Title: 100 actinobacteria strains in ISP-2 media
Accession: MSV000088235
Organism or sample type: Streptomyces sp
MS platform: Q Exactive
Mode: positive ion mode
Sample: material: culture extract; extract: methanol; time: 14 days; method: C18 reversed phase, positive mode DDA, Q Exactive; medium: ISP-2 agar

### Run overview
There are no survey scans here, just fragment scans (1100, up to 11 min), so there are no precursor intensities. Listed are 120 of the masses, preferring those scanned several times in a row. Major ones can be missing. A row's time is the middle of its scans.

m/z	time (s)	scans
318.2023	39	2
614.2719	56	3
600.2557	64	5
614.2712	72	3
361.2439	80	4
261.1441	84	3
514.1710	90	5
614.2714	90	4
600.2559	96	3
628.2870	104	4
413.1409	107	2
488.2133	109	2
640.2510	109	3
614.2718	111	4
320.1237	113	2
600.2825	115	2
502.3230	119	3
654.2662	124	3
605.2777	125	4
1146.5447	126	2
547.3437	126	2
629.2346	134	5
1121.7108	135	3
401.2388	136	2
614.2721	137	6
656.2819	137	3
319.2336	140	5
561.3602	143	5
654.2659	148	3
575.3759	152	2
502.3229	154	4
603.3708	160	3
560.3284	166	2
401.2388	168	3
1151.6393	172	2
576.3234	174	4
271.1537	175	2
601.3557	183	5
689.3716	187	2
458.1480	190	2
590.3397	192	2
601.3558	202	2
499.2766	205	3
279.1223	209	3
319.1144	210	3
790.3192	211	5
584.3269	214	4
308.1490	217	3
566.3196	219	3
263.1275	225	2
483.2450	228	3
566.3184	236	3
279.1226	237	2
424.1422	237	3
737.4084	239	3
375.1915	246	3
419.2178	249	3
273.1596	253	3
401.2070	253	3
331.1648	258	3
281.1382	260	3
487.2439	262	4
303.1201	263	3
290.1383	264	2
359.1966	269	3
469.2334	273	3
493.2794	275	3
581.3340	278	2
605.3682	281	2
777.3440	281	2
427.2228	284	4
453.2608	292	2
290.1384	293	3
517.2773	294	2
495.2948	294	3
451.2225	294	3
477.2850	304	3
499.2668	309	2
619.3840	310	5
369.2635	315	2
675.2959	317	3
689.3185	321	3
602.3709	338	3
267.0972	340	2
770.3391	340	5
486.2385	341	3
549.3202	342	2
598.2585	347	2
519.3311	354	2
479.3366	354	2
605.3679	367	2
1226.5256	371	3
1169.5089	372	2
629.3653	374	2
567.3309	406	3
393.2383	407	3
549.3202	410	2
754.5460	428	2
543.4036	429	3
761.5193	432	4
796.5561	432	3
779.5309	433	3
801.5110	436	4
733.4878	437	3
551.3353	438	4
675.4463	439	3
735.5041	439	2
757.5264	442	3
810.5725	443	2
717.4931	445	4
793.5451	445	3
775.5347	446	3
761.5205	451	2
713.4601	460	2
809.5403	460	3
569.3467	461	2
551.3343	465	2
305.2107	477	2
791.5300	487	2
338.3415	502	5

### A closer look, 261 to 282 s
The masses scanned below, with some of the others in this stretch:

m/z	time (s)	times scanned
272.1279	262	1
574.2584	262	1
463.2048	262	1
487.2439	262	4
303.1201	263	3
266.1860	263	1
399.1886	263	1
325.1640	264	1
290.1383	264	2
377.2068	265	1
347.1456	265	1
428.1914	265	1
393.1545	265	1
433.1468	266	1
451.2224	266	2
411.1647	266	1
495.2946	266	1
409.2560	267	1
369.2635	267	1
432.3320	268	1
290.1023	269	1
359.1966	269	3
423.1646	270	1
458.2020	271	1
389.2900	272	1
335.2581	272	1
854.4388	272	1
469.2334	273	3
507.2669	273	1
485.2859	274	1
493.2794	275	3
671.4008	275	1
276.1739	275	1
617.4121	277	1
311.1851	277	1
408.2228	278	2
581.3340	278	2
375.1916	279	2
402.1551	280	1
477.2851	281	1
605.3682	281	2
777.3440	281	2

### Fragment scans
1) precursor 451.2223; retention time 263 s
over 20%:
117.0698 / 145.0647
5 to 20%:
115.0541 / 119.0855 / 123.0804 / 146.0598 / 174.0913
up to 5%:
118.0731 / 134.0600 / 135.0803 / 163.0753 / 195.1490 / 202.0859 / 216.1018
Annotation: The ion is C26H31N2O5+. (p = 0.97).
Fragment ions:
115.0541 C9H7+
117.0698 C9H9+
119.0855 C9H11+
135.0803 C9H11O+
145.0647 C10H9O+
146.0598 C9H8NO+
163.0753 C10H11O2+
174.0913 C11H12NO+
202.0859 C12H12NO2+

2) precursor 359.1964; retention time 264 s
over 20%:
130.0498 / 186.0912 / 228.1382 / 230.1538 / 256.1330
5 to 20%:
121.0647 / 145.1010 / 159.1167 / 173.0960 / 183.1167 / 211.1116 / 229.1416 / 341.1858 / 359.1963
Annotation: The ion is C20H27N2O4+. (p = 0.91).
Fragment ions:
121.0647 C8H9O+
130.0498 C5H8NO3+
145.1010 C11H13+
159.1167 C12H15+
173.0960 C12H13O+ (loss of C8H14N2O3)
183.1167 C14H15+ (loss of C6H12N2O4)
186.0912 C12H12NO+ (loss of C8H15NO3)
211.1116 C15H15O+ (loss of C5H12N2O3)
228.1382 C15H18NO+ (loss of C5H9NO3)
230.1538 C15H20NO+ (loss of C5H7NO3)
256.1330 C16H18NO2+ (loss of C4H9NO2)
341.1858 C20H25N2O3+ (loss of H2O)
359.1963 C20H27N2O4+ precursor

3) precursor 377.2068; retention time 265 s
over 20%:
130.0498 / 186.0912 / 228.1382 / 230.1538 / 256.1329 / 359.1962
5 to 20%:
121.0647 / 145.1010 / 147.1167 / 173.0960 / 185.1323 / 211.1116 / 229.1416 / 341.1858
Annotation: Ion C20H29N2O5+, likely [M+H]+ of C20H28N2O5; structure open. (p = 0.97).
Fragment ions:
121.0647 C8H9O+
130.0498 C5H8NO3+
145.1010 C11H13+
147.1167 C11H15+
173.0960 C12H13O+
185.1323 C14H17+ (loss of C6H12N2O5)
186.0912 C12H12NO+ (loss of C8H17NO4)
211.1116 C15H15O+ (loss of C5H14N2O4)
228.1382 C15H18NO+ (loss of C5H11NO4)
230.1538 C15H20NO+ (loss of C5H9NO4)
256.1329 C16H18NO2+ (loss of C4H11NO3)
341.1858 C20H25N2O3+ (loss of 2 H2O)
359.1962 C20H27N2O4+ (loss of H2O)

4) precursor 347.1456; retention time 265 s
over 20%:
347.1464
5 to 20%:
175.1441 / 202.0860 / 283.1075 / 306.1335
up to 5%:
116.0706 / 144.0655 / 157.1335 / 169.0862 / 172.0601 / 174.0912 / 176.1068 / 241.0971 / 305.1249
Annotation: The ion is C17H24NaO6+. This ion alone may not settle the call.

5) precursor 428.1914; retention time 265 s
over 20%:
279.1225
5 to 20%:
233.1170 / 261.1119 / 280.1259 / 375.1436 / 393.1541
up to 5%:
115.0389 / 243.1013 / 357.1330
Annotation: Ion C20H30NO9+, likely [M+NH4]+ of C20H26O9; structure open. (p = 0.98).
Fragment ions:
115.0389 C5H7O3+
233.1170 C14H17O3+ (loss of C6H13NO6)
261.1119 C15H17O4+ (loss of C5H13NO5)
279.1225 C15H19O5+ (loss of C5H11NO4)
375.1436 C20H23O7+ (loss of 2 H2O + NH3)
393.1541 C20H25O8+ (loss of H2O + NH3)

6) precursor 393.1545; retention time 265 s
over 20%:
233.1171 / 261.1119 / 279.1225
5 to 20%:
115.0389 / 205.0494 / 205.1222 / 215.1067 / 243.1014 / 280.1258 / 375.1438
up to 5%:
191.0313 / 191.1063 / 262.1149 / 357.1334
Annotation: Appears at about the same time as scan 5, and the two masses fit one molecule, C20H26O9, as [M+NH4]+ there and [M+H-H2O]+ here. That would make the ion C20H25O8+.
Fragment ions:
115.0389 C5H7O3+
205.0494 C11H9O4+ (loss of C9H16O4)
205.1222 C13H17O2+ (loss of C7H8O6)
215.1067 C14H15O2+ (loss of C6H10O6)
233.1171 C14H17O3+ (loss of C6H8O5)
243.1014 C15H15O3+ (loss of C5H10O5)
261.1119 C15H17O4+ (loss of C5H8O4)
279.1225 C15H19O5+ (loss of C5H6O3)
357.1334 C20H21O6+ (loss of 2 H2O)
375.1438 C20H23O7+ (loss of H2O)

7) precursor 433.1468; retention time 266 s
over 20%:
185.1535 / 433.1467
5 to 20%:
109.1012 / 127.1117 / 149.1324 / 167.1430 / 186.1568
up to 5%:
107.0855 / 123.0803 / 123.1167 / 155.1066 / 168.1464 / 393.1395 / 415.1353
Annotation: Appears at about the same time as scan 5, and together they fit one molecule, C20H26O9, as [M+NH4]+ there and [M+Na]+ here. That would make the ion C20H26NaO9+.
Fragment ions:
107.0855 C8H11+
109.1012 C8H13+
123.1167 C9H15+
127.1117 C8H15O+
149.1324 C11H17+
155.1066 C9H15O2+
167.1430 C11H19O+
185.1535 C11H21O2+
415.1353 C20H24NaO8+ (loss of H2O)
433.1467 C20H26NaO9+ precursor

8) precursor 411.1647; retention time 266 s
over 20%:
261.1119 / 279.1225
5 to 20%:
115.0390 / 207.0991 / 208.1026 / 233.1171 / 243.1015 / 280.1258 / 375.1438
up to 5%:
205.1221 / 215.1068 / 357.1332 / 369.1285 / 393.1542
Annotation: Elutes with scan 5, and together they fit one molecule, C20H26O9, as [M+NH4]+ there and [M+H]+ here. So this ion is probably C20H27O9+.
Fragment ions:
115.0390 C5H7O3+
233.1171 C14H17O3+ (loss of C6H10O6)
243.1015 C15H15O3+ (loss of C5H12O6)
261.1119 C15H17O4+ (loss of C5H10O5)
279.1225 C15H19O5+ (loss of C5H8O4)
357.1332 C20H21O6+ (loss of 3 H2O)
375.1438 C20H23O7+ (loss of 2 H2O)
393.1542 C20H25O8+ (loss of H2O)

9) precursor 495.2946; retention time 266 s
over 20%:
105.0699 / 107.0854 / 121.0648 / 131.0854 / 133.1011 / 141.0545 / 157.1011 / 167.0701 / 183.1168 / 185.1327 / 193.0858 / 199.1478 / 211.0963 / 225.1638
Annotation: The ion is C27H43O8+. (p = 0.97).
Fragment ions:
105.0699 C8H9+
107.0854 C8H11+
121.0648 C8H9O+
131.0854 C10H11+
133.1011 C10H13+
141.0545 C7H9O3+
157.1011 C12H13+
167.0701 C9H11O3+
183.1168 C14H15+
185.1327 C14H17+
193.0858 C11H13O3+
199.1478 C15H19+
211.0963 C11H15O4+
225.1638 C17H21+

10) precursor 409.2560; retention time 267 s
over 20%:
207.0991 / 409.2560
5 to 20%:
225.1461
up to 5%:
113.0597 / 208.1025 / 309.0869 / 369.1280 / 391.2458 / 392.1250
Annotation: Formula candidates: C21H38NaO6+ 0.13.

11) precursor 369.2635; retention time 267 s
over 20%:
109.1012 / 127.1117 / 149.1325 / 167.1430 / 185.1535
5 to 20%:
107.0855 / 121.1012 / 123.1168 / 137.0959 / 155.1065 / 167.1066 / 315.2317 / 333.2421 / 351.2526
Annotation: Ion C21H37O5+, likely [M+H]+ of C21H36O5; structure open. (p = 0.84).
Possible structures for C21H36O5 [M+H]+ (probability):
CCC1OC(=O)C(C)C(O)C(C)C(O)C(C)CC(C)C(=O)C(C)=CC1C: 42%
CC1CC(C)C(O)C(C)C(=O)OC(C)C(C)C(C)C(C)C(=O)C2(CO2)C1: 3%
CCC1OC(=O)C(C)CC(C)C(=O)C(C)CC(C)C(=O)C(C)C(O)C1C (in silico): 3%
something else: 52%
Fragment ions:
107.0855 C8H11+
109.1012 C8H13+
121.1012 C9H13+
123.1168 C9H15+
127.1117 C8H15O+
137.0959 C9H13O+
149.1325 C11H17+
155.1065 C9H15O2+
167.1066 C10H15O2+
167.1430 C11H19O+
185.1535 C11H21O2+ (loss of C10H16O3)
315.2317 C21H31O2+ (loss of 3 H2O)
333.2421 C21H33O3+ (loss of 2 H2O)
351.2526 C21H35O4+ (loss of H2O)

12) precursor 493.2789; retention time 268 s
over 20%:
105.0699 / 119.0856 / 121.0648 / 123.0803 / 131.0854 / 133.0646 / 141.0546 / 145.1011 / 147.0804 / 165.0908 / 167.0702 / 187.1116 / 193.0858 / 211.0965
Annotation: Formula candidates: C27H41O8+ 0.86. If C27H41O8+: assigned product ions: 211.0965 C11H15O4+, 193.0858 C11H13O3+, 187.1116 C13H15O+, 167.0702 C9H11O3+, 165.0908 C10H13O2+, 147.0804 C10H11O+, 145.1011 C11H13+, 141.0546 C7H9O3+, 133.0646 C9H9O+, 131.0854 C10H11+, 121.0648 C8H9O+, 119.0856 C9H11+, 105.0699 C8H9+.

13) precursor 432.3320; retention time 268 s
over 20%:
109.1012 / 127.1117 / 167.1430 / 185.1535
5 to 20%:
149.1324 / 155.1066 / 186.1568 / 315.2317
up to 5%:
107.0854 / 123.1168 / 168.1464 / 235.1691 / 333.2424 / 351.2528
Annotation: Best ion formula, uncertain: C23H46NO6+. (p = 0.64).
Fragment ions:
109.1012 C8H13+
127.1117 C8H15O+
149.1324 C11H17+
155.1066 C9H15O2+
167.1430 C11H19O+
185.1535 C11H21O2+
315.2317 C21H31O2+
333.2424 C21H33O3+

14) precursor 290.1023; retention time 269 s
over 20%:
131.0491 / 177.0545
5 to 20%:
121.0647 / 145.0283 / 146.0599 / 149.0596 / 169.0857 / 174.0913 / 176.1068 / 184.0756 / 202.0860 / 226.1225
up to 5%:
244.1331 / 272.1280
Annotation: Ion C15H16NO5+, likely [M+H]+ of C15H15NO5; structure open. (p = 0.79).
Possible structures for C15H15NO5 [M+H]+ (probability):
COc1cc(C=CC(=O)NC2=C(O)CCC2=O)ccc1O: 9%
Cc1cc(=O)oc2cc(OC3(CC(=O)O)CNC3)ccc12: 5%
something else: 86%
Fragment ions:
121.0647 C8H9O+ (loss of C7H7NO4)
131.0491 C9H7O+ (loss of C6H9NO4)
145.0283 C9H5O2+ (loss of C6H11NO3)
146.0599 C9H8NO+ (loss of C6H8O4)
149.0596 C9H9O2+ (loss of C6H7NO3)
169.0857 C9H13O3+ (loss of C6H3NO2)
174.0913 C11H12NO+ (loss of C4H4O4)
176.1068 C11H14NO+ (loss of C4H2O4)
177.0545 C10H9O3+ (loss of C5H7NO2)
184.0756 C12H10NO+ (loss of C3H6O4)
202.0860 C12H12NO2+ (loss of C3H4O3)

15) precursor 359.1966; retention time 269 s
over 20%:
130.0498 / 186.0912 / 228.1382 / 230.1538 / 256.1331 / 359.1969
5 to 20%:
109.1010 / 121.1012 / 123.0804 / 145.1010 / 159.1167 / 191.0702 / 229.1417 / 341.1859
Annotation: Comes out with scan 3, and the two masses fit one molecule, C20H28N2O5, as [M+H]+ there and [M+H-H2O]+ here. That would make the ion C20H27N2O4+.
Fragment ions:
109.1010 C8H13+
121.1012 C9H13+
130.0498 C5H8NO3+
145.1010 C11H13+
159.1167 C12H15+
186.0912 C12H12NO+ (loss of C8H15NO3)
191.0702 C11H11O3+ (loss of C9H16N2O)
228.1382 C15H18NO+ (loss of C5H9NO3)
230.1538 C15H20NO+ (loss of C5H7NO3)
256.1331 C16H18NO2+ (loss of C4H9NO2)
341.1859 C20H25N2O3+ (loss of H2O)
359.1969 C20H27N2O4+ precursor

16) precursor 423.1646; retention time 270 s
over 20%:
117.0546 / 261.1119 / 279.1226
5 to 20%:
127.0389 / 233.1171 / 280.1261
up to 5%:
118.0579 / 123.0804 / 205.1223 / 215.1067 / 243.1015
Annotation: Best formula C21H26O9 as [M+H]+; not identified further.
Fragment ions:
117.0546 C5H9O3+
127.0389 C6H7O3+
215.1067 C14H15O2+
233.1171 C14H17O3+ (loss of C7H10O6)
261.1119 C15H17O4+ (loss of C6H10O5)
279.1226 C15H19O5+ (loss of C6H8O4)

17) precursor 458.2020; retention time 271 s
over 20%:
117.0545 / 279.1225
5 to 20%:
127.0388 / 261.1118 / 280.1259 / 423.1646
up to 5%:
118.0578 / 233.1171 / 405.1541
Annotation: Ion C21H32NO10+, likely [M+NH4]+ of C21H28O10; structure open. (p = 0.99). Likely class: Prenol lipids.
Fragment ions:
117.0545 C5H9O3+
127.0388 C6H7O3+
261.1118 C15H17O4+ (loss of C6H15NO6)
279.1225 C15H19O5+ (loss of C6H13NO5)
405.1541 C21H25O8+ (loss of 2 H2O + NH3)
423.1646 C21H27O9+ (loss of H2O + NH3)

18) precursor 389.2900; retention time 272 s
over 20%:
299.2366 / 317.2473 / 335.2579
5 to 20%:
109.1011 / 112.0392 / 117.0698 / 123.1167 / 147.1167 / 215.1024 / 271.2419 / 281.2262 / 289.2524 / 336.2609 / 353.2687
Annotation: Mass differences fit 3 H2O to 335.2579. Fragments with one fitting formula: 147.1167 C11H15+, 123.1167 C9H15+, 117.0698 C9H9+, 112.0392 C5H6NO2+, 109.1011 C8H13+. Formula candidates: C21H41O6+ 0.24. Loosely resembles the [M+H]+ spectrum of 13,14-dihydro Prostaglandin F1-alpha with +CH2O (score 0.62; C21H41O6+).

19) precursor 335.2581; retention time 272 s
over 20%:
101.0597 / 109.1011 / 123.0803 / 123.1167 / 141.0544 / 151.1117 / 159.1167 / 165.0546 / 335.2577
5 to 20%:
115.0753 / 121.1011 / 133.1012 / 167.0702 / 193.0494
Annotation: The ion is C21H35O3+. (p = 0.99).
Fragment ions:
101.0597 C5H9O2+
109.1011 C8H13+
115.0753 C6H11O2+
121.1011 C9H13+
123.1167 C9H15+
133.1012 C10H13+
141.0544 C7H9O3+ (loss of C14H26)
151.1117 C10H15O+ (loss of C11H20O2)
159.1167 C12H15+ (loss of C9H20O3)
165.0546 C9H9O3+ (loss of C12H26)
167.0702 C9H11O3+ (loss of C12H24)
335.2577 C21H35O3+ precursor

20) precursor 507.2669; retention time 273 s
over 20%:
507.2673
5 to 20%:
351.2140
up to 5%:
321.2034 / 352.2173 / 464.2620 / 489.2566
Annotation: No annotation.

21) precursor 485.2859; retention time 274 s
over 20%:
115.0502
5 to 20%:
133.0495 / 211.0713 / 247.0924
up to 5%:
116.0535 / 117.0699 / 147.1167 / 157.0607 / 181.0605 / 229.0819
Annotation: Fragments with one fitting formula: 133.0495 C5H9O4+, 115.0502 C4H7N2O2+. Formula candidates: C24H41N2O8+ 0.22.

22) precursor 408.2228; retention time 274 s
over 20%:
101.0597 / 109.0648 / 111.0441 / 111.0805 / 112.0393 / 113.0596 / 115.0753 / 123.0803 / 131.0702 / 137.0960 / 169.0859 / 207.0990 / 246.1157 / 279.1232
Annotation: Best ion formula, uncertain: C18H34NO9+. (p = 0.76).
Fragment ions:
101.0597 C5H9O2+
109.0648 C7H9O+
111.0441 C6H7O2+
111.0805 C7H11O+
113.0596 C6H9O2+
115.0753 C6H11O2+
131.0702 C6H11O3+
137.0960 C9H13O+
169.0859 C9H13O3+
279.1232 C15H19O5+

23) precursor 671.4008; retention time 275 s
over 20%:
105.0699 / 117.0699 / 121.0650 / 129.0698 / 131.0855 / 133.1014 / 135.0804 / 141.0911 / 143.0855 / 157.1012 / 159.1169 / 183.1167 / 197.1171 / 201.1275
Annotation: [M+H]+ of C35H58O12; best candidate, uncertain: Pentamycin, CCCCCC(O)C1C(=O)OC(C)C(O)C=CC=CC=CC=CC=C(C)C(O)C(O)C(O)CC(O)CC(O)CC(O)CC(O)CC1O. (p = 0.62). Likely class: Macrolides and analogues.
Possible structures for C35H58O12 [M+H]+ (probability):
Pentamycin, CCCCCC(O)C1C(=O)OC(C)C(O)C=CC=CC=CC=CC=C(C)C(O)C(O)C(O)CC(O)CC(O)CC(O)CC(O)CC1O: 62%
something else: 38%
Fragment ions:
105.0699 C8H9+
117.0699 C9H9+
121.0650 C8H9O+
129.0698 C10H9+
131.0855 C10H11+
133.1014 C10H13+
135.0804 C9H11O+
141.0911 C8H13O2+
143.0855 C11H11+
157.1012 C12H13+
159.1169 C12H15+
183.1167 C14H15+
197.1171 C11H17O3+
201.1275 C14H17O+

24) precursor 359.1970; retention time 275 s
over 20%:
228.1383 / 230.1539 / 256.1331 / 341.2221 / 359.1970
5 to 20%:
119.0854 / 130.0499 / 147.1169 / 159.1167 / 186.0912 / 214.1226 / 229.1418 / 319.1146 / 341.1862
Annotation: Appears at about the same time as scan 3, and the two masses fit one molecule, C20H28N2O5, as [M+H]+ there and [M+H-H2O]+ here. The ion is then C20H27N2O4+.
Fragment ions:
119.0854 C9H11+
130.0499 C5H8NO3+
147.1169 C11H15+
159.1167 C12H15+
186.0912 C12H12NO+ (loss of C8H15NO3)
214.1226 C14H16NO+ (loss of C6H11NO3)
228.1383 C15H18NO+ (loss of C5H9NO3)
230.1539 C15H20NO+ (loss of C5H7NO3)
256.1331 C16H18NO2+ (loss of C4H9NO2)
341.1862 C20H25N2O3+ (loss of H2O)
359.1970 C20H27N2O4+ precursor

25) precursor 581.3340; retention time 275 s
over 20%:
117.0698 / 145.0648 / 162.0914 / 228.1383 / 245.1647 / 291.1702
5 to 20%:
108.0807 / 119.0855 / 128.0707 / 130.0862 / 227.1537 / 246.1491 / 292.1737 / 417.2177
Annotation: The ion at 291.1702 would be the monomer if this is a proton-bound dimer. Fragments with one fitting formula: 130.0862 C6H12NO2+, 128.0707 C6H10NO2+, 119.0855 C9H11+, 117.0698 C9H9+, 108.0807 C7H10N+. Formula candidates: C30H50N2O7P+ 0.47; C32H45N4O6+ 0.09.

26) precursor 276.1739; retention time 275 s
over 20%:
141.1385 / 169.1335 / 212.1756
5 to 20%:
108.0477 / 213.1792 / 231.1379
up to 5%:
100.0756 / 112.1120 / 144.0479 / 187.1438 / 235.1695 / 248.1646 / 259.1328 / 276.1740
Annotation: Fragments with one fitting formula: 169.1335 C9H17N2O+, 141.1385 C8H17N2+. Formula candidates: C12H26N3O2S+ 0.09.

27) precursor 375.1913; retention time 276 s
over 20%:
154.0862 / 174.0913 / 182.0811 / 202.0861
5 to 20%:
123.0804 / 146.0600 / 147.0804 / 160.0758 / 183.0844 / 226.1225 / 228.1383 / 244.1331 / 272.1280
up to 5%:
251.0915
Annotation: Ion C20H27N2O5+, likely [M+H]+ of C20H26N2O5; structure open. (p = 0.83).
Fragment ions:
146.0600 C9H8NO+
147.0804 C10H11O+
154.0862 C8H12NO2+
160.0758 C10H10NO+
174.0913 C11H12NO+
182.0811 C9H12NO3+ (loss of C11H15NO2)
202.0861 C12H12NO2+ (loss of C8H15NO3)
226.1225 C15H16NO+ (loss of C5H11NO4)
228.1383 C15H18NO+ (loss of C5H9NO4)
244.1331 C15H18NO2+ (loss of C5H9NO3)
251.0915 C13H15O5+ (loss of C7H12N2)
272.1280 C16H18NO3+ (loss of C4H9NO2)

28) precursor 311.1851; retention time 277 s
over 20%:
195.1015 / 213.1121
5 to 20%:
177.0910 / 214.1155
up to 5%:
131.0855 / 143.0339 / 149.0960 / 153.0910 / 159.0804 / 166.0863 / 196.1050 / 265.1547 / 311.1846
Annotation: Ion C17H27O5+, likely [M+H]+ of C17H26O5; structure open. (p = 0.73).
Fragment ions:
177.0910 C11H13O2+ (loss of C6H14O3)
195.1015 C11H15O3+ (loss of C6H12O2)
213.1121 C11H17O4+ (loss of C6H10O)
311.1846 C17H27O5+ precursor

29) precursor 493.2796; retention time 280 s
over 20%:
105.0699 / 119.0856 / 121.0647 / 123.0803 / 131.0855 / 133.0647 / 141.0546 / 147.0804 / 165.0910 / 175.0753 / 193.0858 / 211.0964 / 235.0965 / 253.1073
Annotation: The ion is C27H41O8+. (p = 0.96).
Fragment ions:
105.0699 C8H9+
119.0856 C9H11+
121.0647 C8H9O+
131.0855 C10H11+
133.0647 C9H9O+
141.0546 C7H9O3+
147.0804 C10H11O+
165.0910 C10H13O2+
175.0753 C11H11O2+
193.0858 C11H13O3+
211.0964 C11H15O4+
235.0965 C13H15O4+
253.1073 C13H17O5+

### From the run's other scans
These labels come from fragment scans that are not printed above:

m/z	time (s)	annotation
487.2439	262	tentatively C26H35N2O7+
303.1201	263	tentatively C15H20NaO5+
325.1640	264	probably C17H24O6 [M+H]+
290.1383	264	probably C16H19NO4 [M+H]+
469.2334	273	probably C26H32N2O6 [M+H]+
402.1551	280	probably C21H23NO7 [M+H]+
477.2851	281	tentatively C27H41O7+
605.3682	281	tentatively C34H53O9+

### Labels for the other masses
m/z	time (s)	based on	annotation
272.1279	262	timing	probably [M+H-H2O]+ of the molecule that gives 290.1383 (C16H19NO4)
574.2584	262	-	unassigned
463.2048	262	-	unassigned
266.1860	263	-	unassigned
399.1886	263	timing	probably [M+Na]+ of the molecule that gives 377.2068 (C20H28N2O5)
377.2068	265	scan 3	probably C20H28N2O5 [M+H]+
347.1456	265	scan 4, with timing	probably [M+Na]+ of the molecule that gives 325.1640 (C17H24O6)
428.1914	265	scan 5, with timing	probably [M+NH4]+ of the molecule that gives 411.1647 (C20H26O9)
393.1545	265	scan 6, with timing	probably [M+H-H2O]+ of the molecule that gives 411.1647 (C20H26O9)
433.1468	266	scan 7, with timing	probably [M+Na]+ of the molecule that gives 411.1647 (C20H26O9)
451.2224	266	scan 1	C26H31N2O5+
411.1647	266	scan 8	probably C20H26O9 [M+H]+
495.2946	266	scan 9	C27H43O8+
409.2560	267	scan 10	unassigned
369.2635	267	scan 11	probably C21H36O5 [M+H]+
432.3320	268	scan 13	tentatively C23H46NO6+
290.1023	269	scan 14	probably C15H15NO5 [M+H]+
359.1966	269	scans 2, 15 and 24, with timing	probably [M+H-H2O]+ of the molecule that gives 377.2068 (C20H28N2O5)
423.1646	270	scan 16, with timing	probably [M+H-H2O]+ of the molecule that gives 458.2020 (C21H28O10)
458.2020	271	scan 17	probably C21H28O10 [M+NH4]+
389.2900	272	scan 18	unassigned
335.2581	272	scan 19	C21H35O3+
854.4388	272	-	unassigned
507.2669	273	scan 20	unassigned
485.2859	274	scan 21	unassigned
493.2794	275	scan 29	C27H41O8+
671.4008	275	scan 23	tentatively Pentamycin, C35H58O12 [M+H]+
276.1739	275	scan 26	unassigned
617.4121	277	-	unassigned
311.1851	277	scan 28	probably C17H26O5 [M+H]+
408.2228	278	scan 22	tentatively C18H34NO9+
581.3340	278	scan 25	unassigned
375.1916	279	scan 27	probably C20H26N2O5 [M+H]+
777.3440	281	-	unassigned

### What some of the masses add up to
- At 264 s, 2 masses probably come from one molecule, C17H24O6: 325.1640 [M+H]+ and 347.1456 [M+Na]+.
- At 264 s, 2 masses probably come from one molecule, C16H19NO4: 290.1383 [M+H]+ and 272.1279 [M+H-H2O]+.
- At 265 s, 3 masses probably come from one molecule, C20H28N2O5: 377.2068 [M+H]+, 399.1886 [M+Na]+ and 359.1966 [M+H-H2O]+.
- At 266 s, 4 masses probably come from one molecule, C20H26O9: 411.1647 [M+H]+, 433.1468 [M+Na]+, 428.1914 [M+NH4]+ and 393.1545 [M+H-H2O]+.
- At 271 s, 2 masses probably come from one molecule, C21H28O10: 458.2020 [M+NH4]+ and 423.1646 [M+H-H2O]+.